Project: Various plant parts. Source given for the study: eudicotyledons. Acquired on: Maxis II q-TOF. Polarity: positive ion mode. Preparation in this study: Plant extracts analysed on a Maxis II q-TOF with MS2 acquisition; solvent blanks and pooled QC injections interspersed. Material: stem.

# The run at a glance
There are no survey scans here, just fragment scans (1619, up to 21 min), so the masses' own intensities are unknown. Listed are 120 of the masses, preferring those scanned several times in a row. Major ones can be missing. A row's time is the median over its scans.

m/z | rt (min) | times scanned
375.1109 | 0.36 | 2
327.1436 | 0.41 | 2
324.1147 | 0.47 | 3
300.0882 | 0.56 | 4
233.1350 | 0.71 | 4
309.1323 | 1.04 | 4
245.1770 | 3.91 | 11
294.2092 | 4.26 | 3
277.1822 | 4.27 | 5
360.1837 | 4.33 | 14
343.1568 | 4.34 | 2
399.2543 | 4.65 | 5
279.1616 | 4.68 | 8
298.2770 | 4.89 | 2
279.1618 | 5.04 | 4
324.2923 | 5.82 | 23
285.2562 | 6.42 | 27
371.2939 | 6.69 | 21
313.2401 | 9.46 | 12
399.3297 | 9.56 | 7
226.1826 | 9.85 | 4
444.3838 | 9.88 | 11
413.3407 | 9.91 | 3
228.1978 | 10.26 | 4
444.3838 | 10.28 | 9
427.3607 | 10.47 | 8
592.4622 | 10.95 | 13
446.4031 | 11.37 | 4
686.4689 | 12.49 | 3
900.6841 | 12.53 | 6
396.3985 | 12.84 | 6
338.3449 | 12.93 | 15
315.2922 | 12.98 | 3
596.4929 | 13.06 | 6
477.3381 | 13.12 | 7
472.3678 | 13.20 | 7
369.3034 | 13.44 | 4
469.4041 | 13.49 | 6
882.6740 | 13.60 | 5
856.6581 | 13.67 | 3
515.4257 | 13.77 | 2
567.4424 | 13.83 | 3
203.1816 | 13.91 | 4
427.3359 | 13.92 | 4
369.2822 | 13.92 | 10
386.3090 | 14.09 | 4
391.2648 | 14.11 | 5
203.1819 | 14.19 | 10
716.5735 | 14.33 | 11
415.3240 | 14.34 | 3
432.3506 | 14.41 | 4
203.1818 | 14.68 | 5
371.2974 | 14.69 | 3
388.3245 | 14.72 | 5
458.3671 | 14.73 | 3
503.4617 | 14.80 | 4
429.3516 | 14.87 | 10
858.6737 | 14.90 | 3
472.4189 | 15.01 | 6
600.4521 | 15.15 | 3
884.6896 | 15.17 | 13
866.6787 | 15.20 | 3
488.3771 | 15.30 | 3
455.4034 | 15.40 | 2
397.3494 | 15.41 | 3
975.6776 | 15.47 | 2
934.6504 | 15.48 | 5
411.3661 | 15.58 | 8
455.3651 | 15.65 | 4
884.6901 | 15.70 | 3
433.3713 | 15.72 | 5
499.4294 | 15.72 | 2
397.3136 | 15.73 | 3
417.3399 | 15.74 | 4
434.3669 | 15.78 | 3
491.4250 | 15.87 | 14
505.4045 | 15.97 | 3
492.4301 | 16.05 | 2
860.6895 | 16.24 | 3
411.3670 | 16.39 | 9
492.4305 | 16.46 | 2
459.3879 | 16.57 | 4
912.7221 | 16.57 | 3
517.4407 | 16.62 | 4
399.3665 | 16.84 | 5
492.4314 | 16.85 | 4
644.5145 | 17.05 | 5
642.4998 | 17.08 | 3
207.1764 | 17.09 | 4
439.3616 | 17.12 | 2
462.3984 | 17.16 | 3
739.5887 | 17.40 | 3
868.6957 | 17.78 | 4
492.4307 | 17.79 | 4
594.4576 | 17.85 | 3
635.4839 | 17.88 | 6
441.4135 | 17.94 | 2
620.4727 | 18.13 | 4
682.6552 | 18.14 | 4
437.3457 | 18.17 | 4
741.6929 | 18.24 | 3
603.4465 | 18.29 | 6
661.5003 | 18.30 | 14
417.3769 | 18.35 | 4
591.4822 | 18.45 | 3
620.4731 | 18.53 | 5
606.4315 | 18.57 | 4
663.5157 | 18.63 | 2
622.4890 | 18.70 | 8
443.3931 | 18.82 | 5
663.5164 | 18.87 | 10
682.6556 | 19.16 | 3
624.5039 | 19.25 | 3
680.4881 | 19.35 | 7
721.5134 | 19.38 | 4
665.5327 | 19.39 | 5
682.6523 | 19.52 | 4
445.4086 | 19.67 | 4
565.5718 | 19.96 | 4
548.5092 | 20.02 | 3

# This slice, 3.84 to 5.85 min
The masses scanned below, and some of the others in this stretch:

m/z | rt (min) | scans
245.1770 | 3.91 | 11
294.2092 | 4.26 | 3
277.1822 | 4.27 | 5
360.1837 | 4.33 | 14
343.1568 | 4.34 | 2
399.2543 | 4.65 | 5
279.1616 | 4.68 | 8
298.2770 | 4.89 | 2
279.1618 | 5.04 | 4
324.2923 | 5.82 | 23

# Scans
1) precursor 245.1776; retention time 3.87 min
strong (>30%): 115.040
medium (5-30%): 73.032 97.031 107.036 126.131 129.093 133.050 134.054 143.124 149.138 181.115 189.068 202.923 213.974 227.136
Ion formula probably C13H25O4+. This scan alone may not settle the call. Some main peaks are unassigned, so the spectrum may be mixed.

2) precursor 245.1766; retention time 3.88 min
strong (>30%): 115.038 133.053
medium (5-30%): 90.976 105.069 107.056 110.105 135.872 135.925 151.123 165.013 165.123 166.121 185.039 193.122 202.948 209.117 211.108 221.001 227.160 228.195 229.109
The ion is C13H25O4+. This scan alone may not settle the call.

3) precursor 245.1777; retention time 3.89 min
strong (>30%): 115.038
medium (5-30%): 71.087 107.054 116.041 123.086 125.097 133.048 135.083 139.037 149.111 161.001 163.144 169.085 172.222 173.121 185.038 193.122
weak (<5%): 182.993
Ion C13H25O4+, likely [M+H]+ of C13H24O4; structure open. This scan alone may not settle the call. Estimated probability 0.85.
Peaks: 71.087: C5H11+ (C8H14O4 lost); 115.038: C5H7O3+ (C8H18O lost); 125.097: C8H13O+ (C5H12O3 lost); 133.048: C5H9O4+ (C8H16 lost); 193.122: C12H17O2+

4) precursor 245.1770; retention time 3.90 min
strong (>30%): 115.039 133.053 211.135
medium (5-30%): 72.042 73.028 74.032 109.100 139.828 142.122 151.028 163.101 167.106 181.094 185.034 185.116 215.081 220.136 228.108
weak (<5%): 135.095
Ion formula probably C13H25O4+. This scan alone may not settle the call. Estimated probability 0.81.
Peaks: 73.028: C3H5O2+ (C10H20O2 lost); 109.100: C8H13+ (C5H12O4 lost); 115.039: C5H7O3+ (C8H18O lost); 167.106: C10H15O2+; 185.116: C10H17O3+ (C3H8O lost)

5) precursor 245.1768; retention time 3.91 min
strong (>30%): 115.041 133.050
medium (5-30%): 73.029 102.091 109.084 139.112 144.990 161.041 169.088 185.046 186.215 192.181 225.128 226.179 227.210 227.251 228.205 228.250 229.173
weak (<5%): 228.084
Ion formula probably C13H25O4+. This scan alone may not settle the call. Some main peaks are unassigned, so the spectrum may be mixed.

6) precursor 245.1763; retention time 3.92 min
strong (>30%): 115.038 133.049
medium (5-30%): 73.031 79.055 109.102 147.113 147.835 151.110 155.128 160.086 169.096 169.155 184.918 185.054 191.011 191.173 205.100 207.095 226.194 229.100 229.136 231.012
Ion C13H25O4+, likely [M+H]+ of C13H24O4; structure open. This scan alone may not settle the call. Estimated probability 0.89.
Peaks: 79.055: C6H7+; 109.102: C8H13+ (C5H12O4 lost); 115.038: C5H7O3+ (C8H18O lost); 133.049: C5H9O4+ (C8H16 lost); 151.110: C10H15O+

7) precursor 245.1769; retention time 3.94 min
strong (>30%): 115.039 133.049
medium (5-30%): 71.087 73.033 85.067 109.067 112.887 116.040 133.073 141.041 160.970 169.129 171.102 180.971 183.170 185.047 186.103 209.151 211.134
Ion C13H25O4+, likely [M+H]+ of C13H24O4; structure open. This scan alone may not settle the call. Estimated probability 0.81.
Peaks: 71.087: C5H11+ (C8H14O4 lost); 115.039: C5H7O3+ (C8H18O lost); 133.049: C5H9O4+ (C8H16 lost); 171.102: C9H15O3+ (C4H10O lost); 209.151: C13H21O2+ (2 H2O lost); 211.134: C12H19O3+

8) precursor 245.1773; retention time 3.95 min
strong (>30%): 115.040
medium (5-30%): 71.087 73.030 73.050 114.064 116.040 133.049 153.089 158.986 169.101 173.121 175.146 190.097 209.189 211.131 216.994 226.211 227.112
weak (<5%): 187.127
Ion C13H25O4+, likely [M+H]+ of C13H24O4; structure open. This scan alone may not settle the call. Estimated probability 0.80.
Peaks: 71.087: C5H11+ (C8H14O4 lost); 115.040: C5H7O3+ (C8H18O lost); 133.049: C5H9O4+ (C8H16 lost); 211.131: C12H19O3+

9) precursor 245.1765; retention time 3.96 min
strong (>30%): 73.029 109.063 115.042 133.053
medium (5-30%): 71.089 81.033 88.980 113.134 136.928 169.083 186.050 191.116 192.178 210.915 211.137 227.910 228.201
The ion is C13H25O4+. This scan alone may not settle the call. Some main peaks are unassigned, so the spectrum may be mixed.

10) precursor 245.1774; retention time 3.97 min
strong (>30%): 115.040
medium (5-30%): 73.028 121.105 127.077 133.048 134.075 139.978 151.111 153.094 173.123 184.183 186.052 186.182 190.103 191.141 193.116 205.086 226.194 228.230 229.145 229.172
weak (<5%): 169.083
Ion C13H25O4+, likely [M+H]+ of C13H24O4; structure open. This scan alone may not settle the call. Estimated probability 0.88.
Peaks: 73.028: C3H5O2+ (C10H20O2 lost); 115.040: C5H7O3+ (C8H18O lost); 133.048: C5H9O4+ (C8H16 lost); 151.111: C10H15O+; 191.141: C13H19O+ (3 H2O lost); 229.145: C12H21O4+ (CH4 lost)

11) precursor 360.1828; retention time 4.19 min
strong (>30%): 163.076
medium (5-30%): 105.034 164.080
Tentatively Di(propylene glycol) dibenzoate, CC(COCC(C)OC(=O)c1ccccc1)OC(=O)c1ccccc1 (C20H22O5, [M+NH4]+). Estimated probability 0.63. Likely class: Benzene and substituted derivatives.
Peaks: 105.034: C7H5O+; 163.076: C10H11O2+ (C10H15NO3 lost)
Candidates for C20H22O5 [M+NH4]+, with the chance of each: Di(propylene glycol) dibenzoate, CC(COCC(C)OC(=O)c1ccccc1)OC(=O)c1ccccc1 0.63; 2-(2-benzoyloxypropoxy)propyl benzoate, CC(COC(=O)c1ccccc1)OCC(C)OC(=O)c1ccccc1 0.14; 2-(1-benzoyloxypropan-2-yloxy)propyl benzoate, CC(COC(=O)c1ccccc1)OC(C)COC(=O)c1ccccc1 0.06; 3-(3-benzoyloxypropoxy)propyl benzoate, O=C(OCCCOCCCOC(=O)c1ccccc1)c1ccccc1 0.04; something else 0.13

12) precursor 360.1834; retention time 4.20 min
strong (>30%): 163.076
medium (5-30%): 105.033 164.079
Tentatively Di(propylene glycol) dibenzoate, CC(COCC(C)OC(=O)c1ccccc1)OC(=O)c1ccccc1 (C20H22O5, [M+NH4]+). Estimated probability 0.63. Likely class: Benzene and substituted derivatives.
Peaks: 105.033: C7H5O+; 163.076: C10H11O2+ (C10H15NO3 lost)
Candidates for C20H22O5 [M+NH4]+, with the chance of each: Di(propylene glycol) dibenzoate, CC(COCC(C)OC(=O)c1ccccc1)OC(=O)c1ccccc1 0.63; 2-(2-benzoyloxypropoxy)propyl benzoate, CC(COC(=O)c1ccccc1)OCC(C)OC(=O)c1ccccc1 0.14; 2-(1-benzoyloxypropan-2-yloxy)propyl benzoate, CC(COC(=O)c1ccccc1)OC(C)COC(=O)c1ccccc1 0.06; 3-(3-benzoyloxypropoxy)propyl benzoate, O=C(OCCCOCCCOC(=O)c1ccccc1)c1ccccc1 0.04; something else 0.13

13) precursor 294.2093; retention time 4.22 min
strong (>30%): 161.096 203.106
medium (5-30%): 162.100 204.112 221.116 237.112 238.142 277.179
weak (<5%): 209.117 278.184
Ion formula probably C17H28NO3+. Another ion of the same compound would help confirm this. Estimated probability 0.61.
Peaks: 161.096: C11H13O+ (C6H15NO2 lost); 209.117: C12H17O3+ (C5H11N lost); 221.116: C13H17O3+ (C4H11N lost); 238.142: C13H20NO3+ (C4H8 lost); 277.179: C17H25O3+ (NH3 lost)

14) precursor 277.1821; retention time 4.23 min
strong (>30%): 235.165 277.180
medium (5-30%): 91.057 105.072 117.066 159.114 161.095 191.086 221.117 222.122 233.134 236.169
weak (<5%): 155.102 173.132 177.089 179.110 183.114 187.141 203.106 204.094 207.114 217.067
Ion formula probably C17H25O3+. This scan alone may not settle the call.

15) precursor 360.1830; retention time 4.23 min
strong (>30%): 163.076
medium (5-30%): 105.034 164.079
Tentatively Di(propylene glycol) dibenzoate, CC(COCC(C)OC(=O)c1ccccc1)OC(=O)c1ccccc1 (C20H22O5, [M+NH4]+). Estimated probability 0.63. Likely class: Benzene and substituted derivatives.
Peaks: 105.034: C7H5O+; 163.076: C10H11O2+ (C10H15NO3 lost)
Candidates for C20H22O5 [M+NH4]+, with the chance of each: Di(propylene glycol) dibenzoate, CC(COCC(C)OC(=O)c1ccccc1)OC(=O)c1ccccc1 0.63; 2-(2-benzoyloxypropoxy)propyl benzoate, CC(COC(=O)c1ccccc1)OCC(C)OC(=O)c1ccccc1 0.14; 2-(1-benzoyloxypropan-2-yloxy)propyl benzoate, CC(COC(=O)c1ccccc1)OC(C)COC(=O)c1ccccc1 0.06; 3-(3-benzoyloxypropoxy)propyl benzoate, O=C(OCCCOCCCOC(=O)c1ccccc1)c1ccccc1 0.04; something else 0.13

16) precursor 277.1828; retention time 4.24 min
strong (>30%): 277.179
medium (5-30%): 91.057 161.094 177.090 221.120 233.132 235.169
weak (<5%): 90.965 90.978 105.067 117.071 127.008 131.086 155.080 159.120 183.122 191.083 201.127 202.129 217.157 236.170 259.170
The ion is C17H25O3+. This scan alone may not settle the call.

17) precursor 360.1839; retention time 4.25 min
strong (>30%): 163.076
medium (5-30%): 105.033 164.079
Tentatively Di(propylene glycol) dibenzoate, CC(COCC(C)OC(=O)c1ccccc1)OC(=O)c1ccccc1 (C20H22O5, [M+NH4]+). Estimated probability 0.63. Likely class: Benzene and substituted derivatives.
Peaks: 105.033: C7H5O+; 163.076: C10H11O2+ (C10H15NO3 lost)
Candidates for C20H22O5 [M+NH4]+, with the chance of each: Di(propylene glycol) dibenzoate, CC(COCC(C)OC(=O)c1ccccc1)OC(=O)c1ccccc1 0.63; 2-(2-benzoyloxypropoxy)propyl benzoate, CC(COC(=O)c1ccccc1)OCC(C)OC(=O)c1ccccc1 0.14; 2-(1-benzoyloxypropan-2-yloxy)propyl benzoate, CC(COC(=O)c1ccccc1)OC(C)COC(=O)c1ccccc1 0.06; 3-(3-benzoyloxypropoxy)propyl benzoate, O=C(OCCCOCCCOC(=O)c1ccccc1)c1ccccc1 0.04; something else 0.13

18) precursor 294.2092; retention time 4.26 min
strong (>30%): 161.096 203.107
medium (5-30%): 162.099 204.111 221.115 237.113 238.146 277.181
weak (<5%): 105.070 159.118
Ion C17H28NO3+, likely [M+NH4]+ of C17H24O3; structure open. Estimated probability 0.84.
Peaks: 105.070: C8H9+ (C9H19NO3 lost); 159.118: C12H15+ (C5H13NO3 lost); 161.096: C11H13O+ (C6H15NO2 lost); 221.115: C13H17O3+ (C4H11N lost); 277.181: C17H25O3+ (NH3 lost)

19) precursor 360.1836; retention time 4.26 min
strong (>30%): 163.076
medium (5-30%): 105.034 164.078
Tentatively Di(propylene glycol) dibenzoate, CC(COCC(C)OC(=O)c1ccccc1)OC(=O)c1ccccc1 (C20H22O5, [M+NH4]+). Estimated probability 0.63. Likely class: Benzene and substituted derivatives.
Peaks: 105.034: C7H5O+; 163.076: C10H11O2+ (C10H15NO3 lost)
Candidates for C20H22O5 [M+NH4]+, with the chance of each: Di(propylene glycol) dibenzoate, CC(COCC(C)OC(=O)c1ccccc1)OC(=O)c1ccccc1 0.63; 2-(2-benzoyloxypropoxy)propyl benzoate, CC(COC(=O)c1ccccc1)OCC(C)OC(=O)c1ccccc1 0.14; 2-(1-benzoyloxypropan-2-yloxy)propyl benzoate, CC(COC(=O)c1ccccc1)OC(C)COC(=O)c1ccccc1 0.06; 3-(3-benzoyloxypropoxy)propyl benzoate, O=C(OCCCOCCCOC(=O)c1ccccc1)c1ccccc1 0.04; something else 0.13

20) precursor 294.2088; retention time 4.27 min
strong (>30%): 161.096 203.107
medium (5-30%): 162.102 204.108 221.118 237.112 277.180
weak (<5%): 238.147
Ion C17H28NO3+, likely [M+NH4]+ of C17H24O3; structure open. Estimated probability 0.85.
Peaks: 161.096: C11H13O+ (C6H15NO2 lost); 221.118: C13H17O3+ (C4H11N lost); 277.180: C17H25O3+ (NH3 lost)

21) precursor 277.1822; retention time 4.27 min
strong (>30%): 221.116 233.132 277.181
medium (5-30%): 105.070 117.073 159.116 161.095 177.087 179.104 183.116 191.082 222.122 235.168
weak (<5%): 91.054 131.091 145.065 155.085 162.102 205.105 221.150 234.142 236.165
Comes out with scan 18, and together they fit one molecule, C17H24O3, as [M+NH4]+ there and [M+H]+ here. That would make the ion C17H25O3+.
Peaks: 91.054: C7H7+ (C10H18O3 lost); 105.070: C8H9+ (C9H16O3 lost); 145.065: C10H9O+ (C7H16O2 lost); 159.116: C12H15+ (C5H10O3 lost); 161.095: C11H13O+ (C6H12O2 lost); 179.104: C11H15O2+ (C6H10O lost); 183.116: C14H15+; 221.116: C13H17O3+ (C4H8 lost); 235.168: C15H23O2+ (C2H2O lost); 277.181: precursor

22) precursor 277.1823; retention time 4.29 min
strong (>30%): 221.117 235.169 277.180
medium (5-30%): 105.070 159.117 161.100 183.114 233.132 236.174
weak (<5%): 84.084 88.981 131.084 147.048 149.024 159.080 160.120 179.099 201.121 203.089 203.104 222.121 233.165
Comes out with scan 18, and together they fit one molecule, C17H24O3, as [M+NH4]+ there and [M+H]+ here. That would make the ion C17H25O3+.
Peaks: 105.070: C8H9+ (C9H16O3 lost); 131.084: C10H11+ (C7H14O3 lost); 149.024: C8H5O3+ (C9H20 lost); 159.080: C11H11O+ (C6H14O2 lost); 159.117: C12H15+ (C5H10O3 lost); 183.114: C14H15+; 203.104: C13H15O2+ (C4H10O lost); 221.117: C13H17O3+ (C4H8 lost); 235.169: C15H23O2+ (C2H2O lost); 277.180: precursor
Candidates for C17H24O3 [M+H]+, with the chance of each: (2,6-ditert-butyl-4-formylphenyl) acetate, CC(=O)Oc1c(C(C)(C)C)cc(C=O)cc1C(C)(C)C 0.07; 1-(3,5-ditert-butyl-4-hydroxyphenyl)propane-1,2-dione, CC(=O)C(=O)c1cc(C(C)(C)C)c(O)c(C(C)(C)C)c1 0.05; something else 0.88

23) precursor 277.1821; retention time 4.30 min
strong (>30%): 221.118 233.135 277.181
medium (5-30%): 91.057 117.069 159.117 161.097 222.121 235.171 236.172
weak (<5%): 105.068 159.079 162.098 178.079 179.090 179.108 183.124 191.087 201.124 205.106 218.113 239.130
Elutes with scan 18, and together they fit one molecule, C17H24O3, as [M+NH4]+ there and [M+H]+ here. That would make the ion C17H25O3+.
Peaks: 105.068: C8H9+ (C9H16O3 lost); 117.069: C9H9+ (C8H16O3 lost); 159.079: C11H11O+ (C6H14O2 lost); 159.117: C12H15+ (C5H10O3 lost); 161.097: C11H13O+ (C6H12O2 lost); 179.108: C11H15O2+ (C6H10O lost); 221.118: C13H17O3+ (C4H8 lost); 235.171: C15H23O2+ (C2H2O lost); 277.181: precursor
Candidates for C17H24O3 [M+H]+, with the chance of each: (2,6-ditert-butyl-4-formylphenyl) acetate, CC(=O)Oc1c(C(C)(C)C)cc(C=O)cc1C(C)(C)C 0.07; 1-(3,5-ditert-butyl-4-hydroxyphenyl)propane-1,2-dione, CC(=O)C(=O)c1cc(C(C)(C)C)c(O)c(C(C)(C)C)c1 0.05; something else 0.88

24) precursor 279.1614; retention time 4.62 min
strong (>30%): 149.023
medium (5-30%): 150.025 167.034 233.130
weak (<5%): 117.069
[M+H]+ of C16H22O4; a weak lead is Dibutyl phthalate, CCCCOC(=O)c1ccccc1C(=O)OCCCC or something close to it. Estimated probability 0.54. Likely class: Benzene and substituted derivatives.
Peaks: 117.069: C9H9+ (C7H14O4 lost); 149.023: C8H5O3+ (C8H18O lost); 167.034: C8H7O4+ (C8H16 lost)

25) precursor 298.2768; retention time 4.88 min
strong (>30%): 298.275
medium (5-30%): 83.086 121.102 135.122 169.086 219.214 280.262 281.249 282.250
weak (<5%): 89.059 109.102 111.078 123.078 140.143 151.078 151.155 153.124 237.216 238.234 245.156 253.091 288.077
Ion formula probably C18H36NO2+.

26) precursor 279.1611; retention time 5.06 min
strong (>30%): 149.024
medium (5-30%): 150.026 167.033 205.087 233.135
[M+H]+ of C16H22O4; a weak lead is Dibutyl phthalate, CCCCOC(=O)c1ccccc1C(=O)OCCCC or something close to it. Estimated probability 0.54. Likely class: Benzene and substituted derivatives.
Peaks: 149.024: C8H5O3+ (C8H18O lost); 167.033: C8H7O4+ (C8H16 lost); 205.087: C12H13O3+ (C4H10O lost)

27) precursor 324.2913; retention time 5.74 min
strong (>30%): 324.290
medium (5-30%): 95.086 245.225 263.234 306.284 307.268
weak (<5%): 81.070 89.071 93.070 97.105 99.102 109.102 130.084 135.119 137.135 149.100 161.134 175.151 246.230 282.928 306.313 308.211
A weak lead: NAE 18:2, C20H37NO2, [M+H]+.

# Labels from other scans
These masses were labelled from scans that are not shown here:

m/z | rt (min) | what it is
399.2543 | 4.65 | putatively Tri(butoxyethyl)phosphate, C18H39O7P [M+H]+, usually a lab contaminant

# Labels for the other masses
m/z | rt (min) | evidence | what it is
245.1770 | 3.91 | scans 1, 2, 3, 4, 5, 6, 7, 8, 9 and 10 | probably C13H24O4 [M+H]+
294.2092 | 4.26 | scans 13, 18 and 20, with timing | probably [M+NH4]+ of the molecule that gives 277.1822 (C17H24O3)
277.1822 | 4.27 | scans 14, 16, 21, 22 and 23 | probably C17H24O3 [M+H]+
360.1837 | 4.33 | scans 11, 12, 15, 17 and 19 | tentatively Di(propylene glycol) dibenzoate, C20H22O5 [M+NH4]+, usually a lab contaminant
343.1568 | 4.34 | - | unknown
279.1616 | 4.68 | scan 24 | tentatively Dibutyl phthalate or an isomer, C16H22O4 [M+H]+, usually a lab contaminant
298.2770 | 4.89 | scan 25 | tentatively C18H36NO2+
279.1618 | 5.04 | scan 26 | tentatively Dibutyl phthalate or an isomer, C16H22O4 [M+H]+, usually a lab contaminant
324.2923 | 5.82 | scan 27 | tentatively NAE 18:2, C20H37NO2 [M+H]+

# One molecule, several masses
- At 4.27 min, 2 masses probably come from one molecule, C17H24O3: 277.1822 [M+H]+ and 294.2092 [M+NH4]+.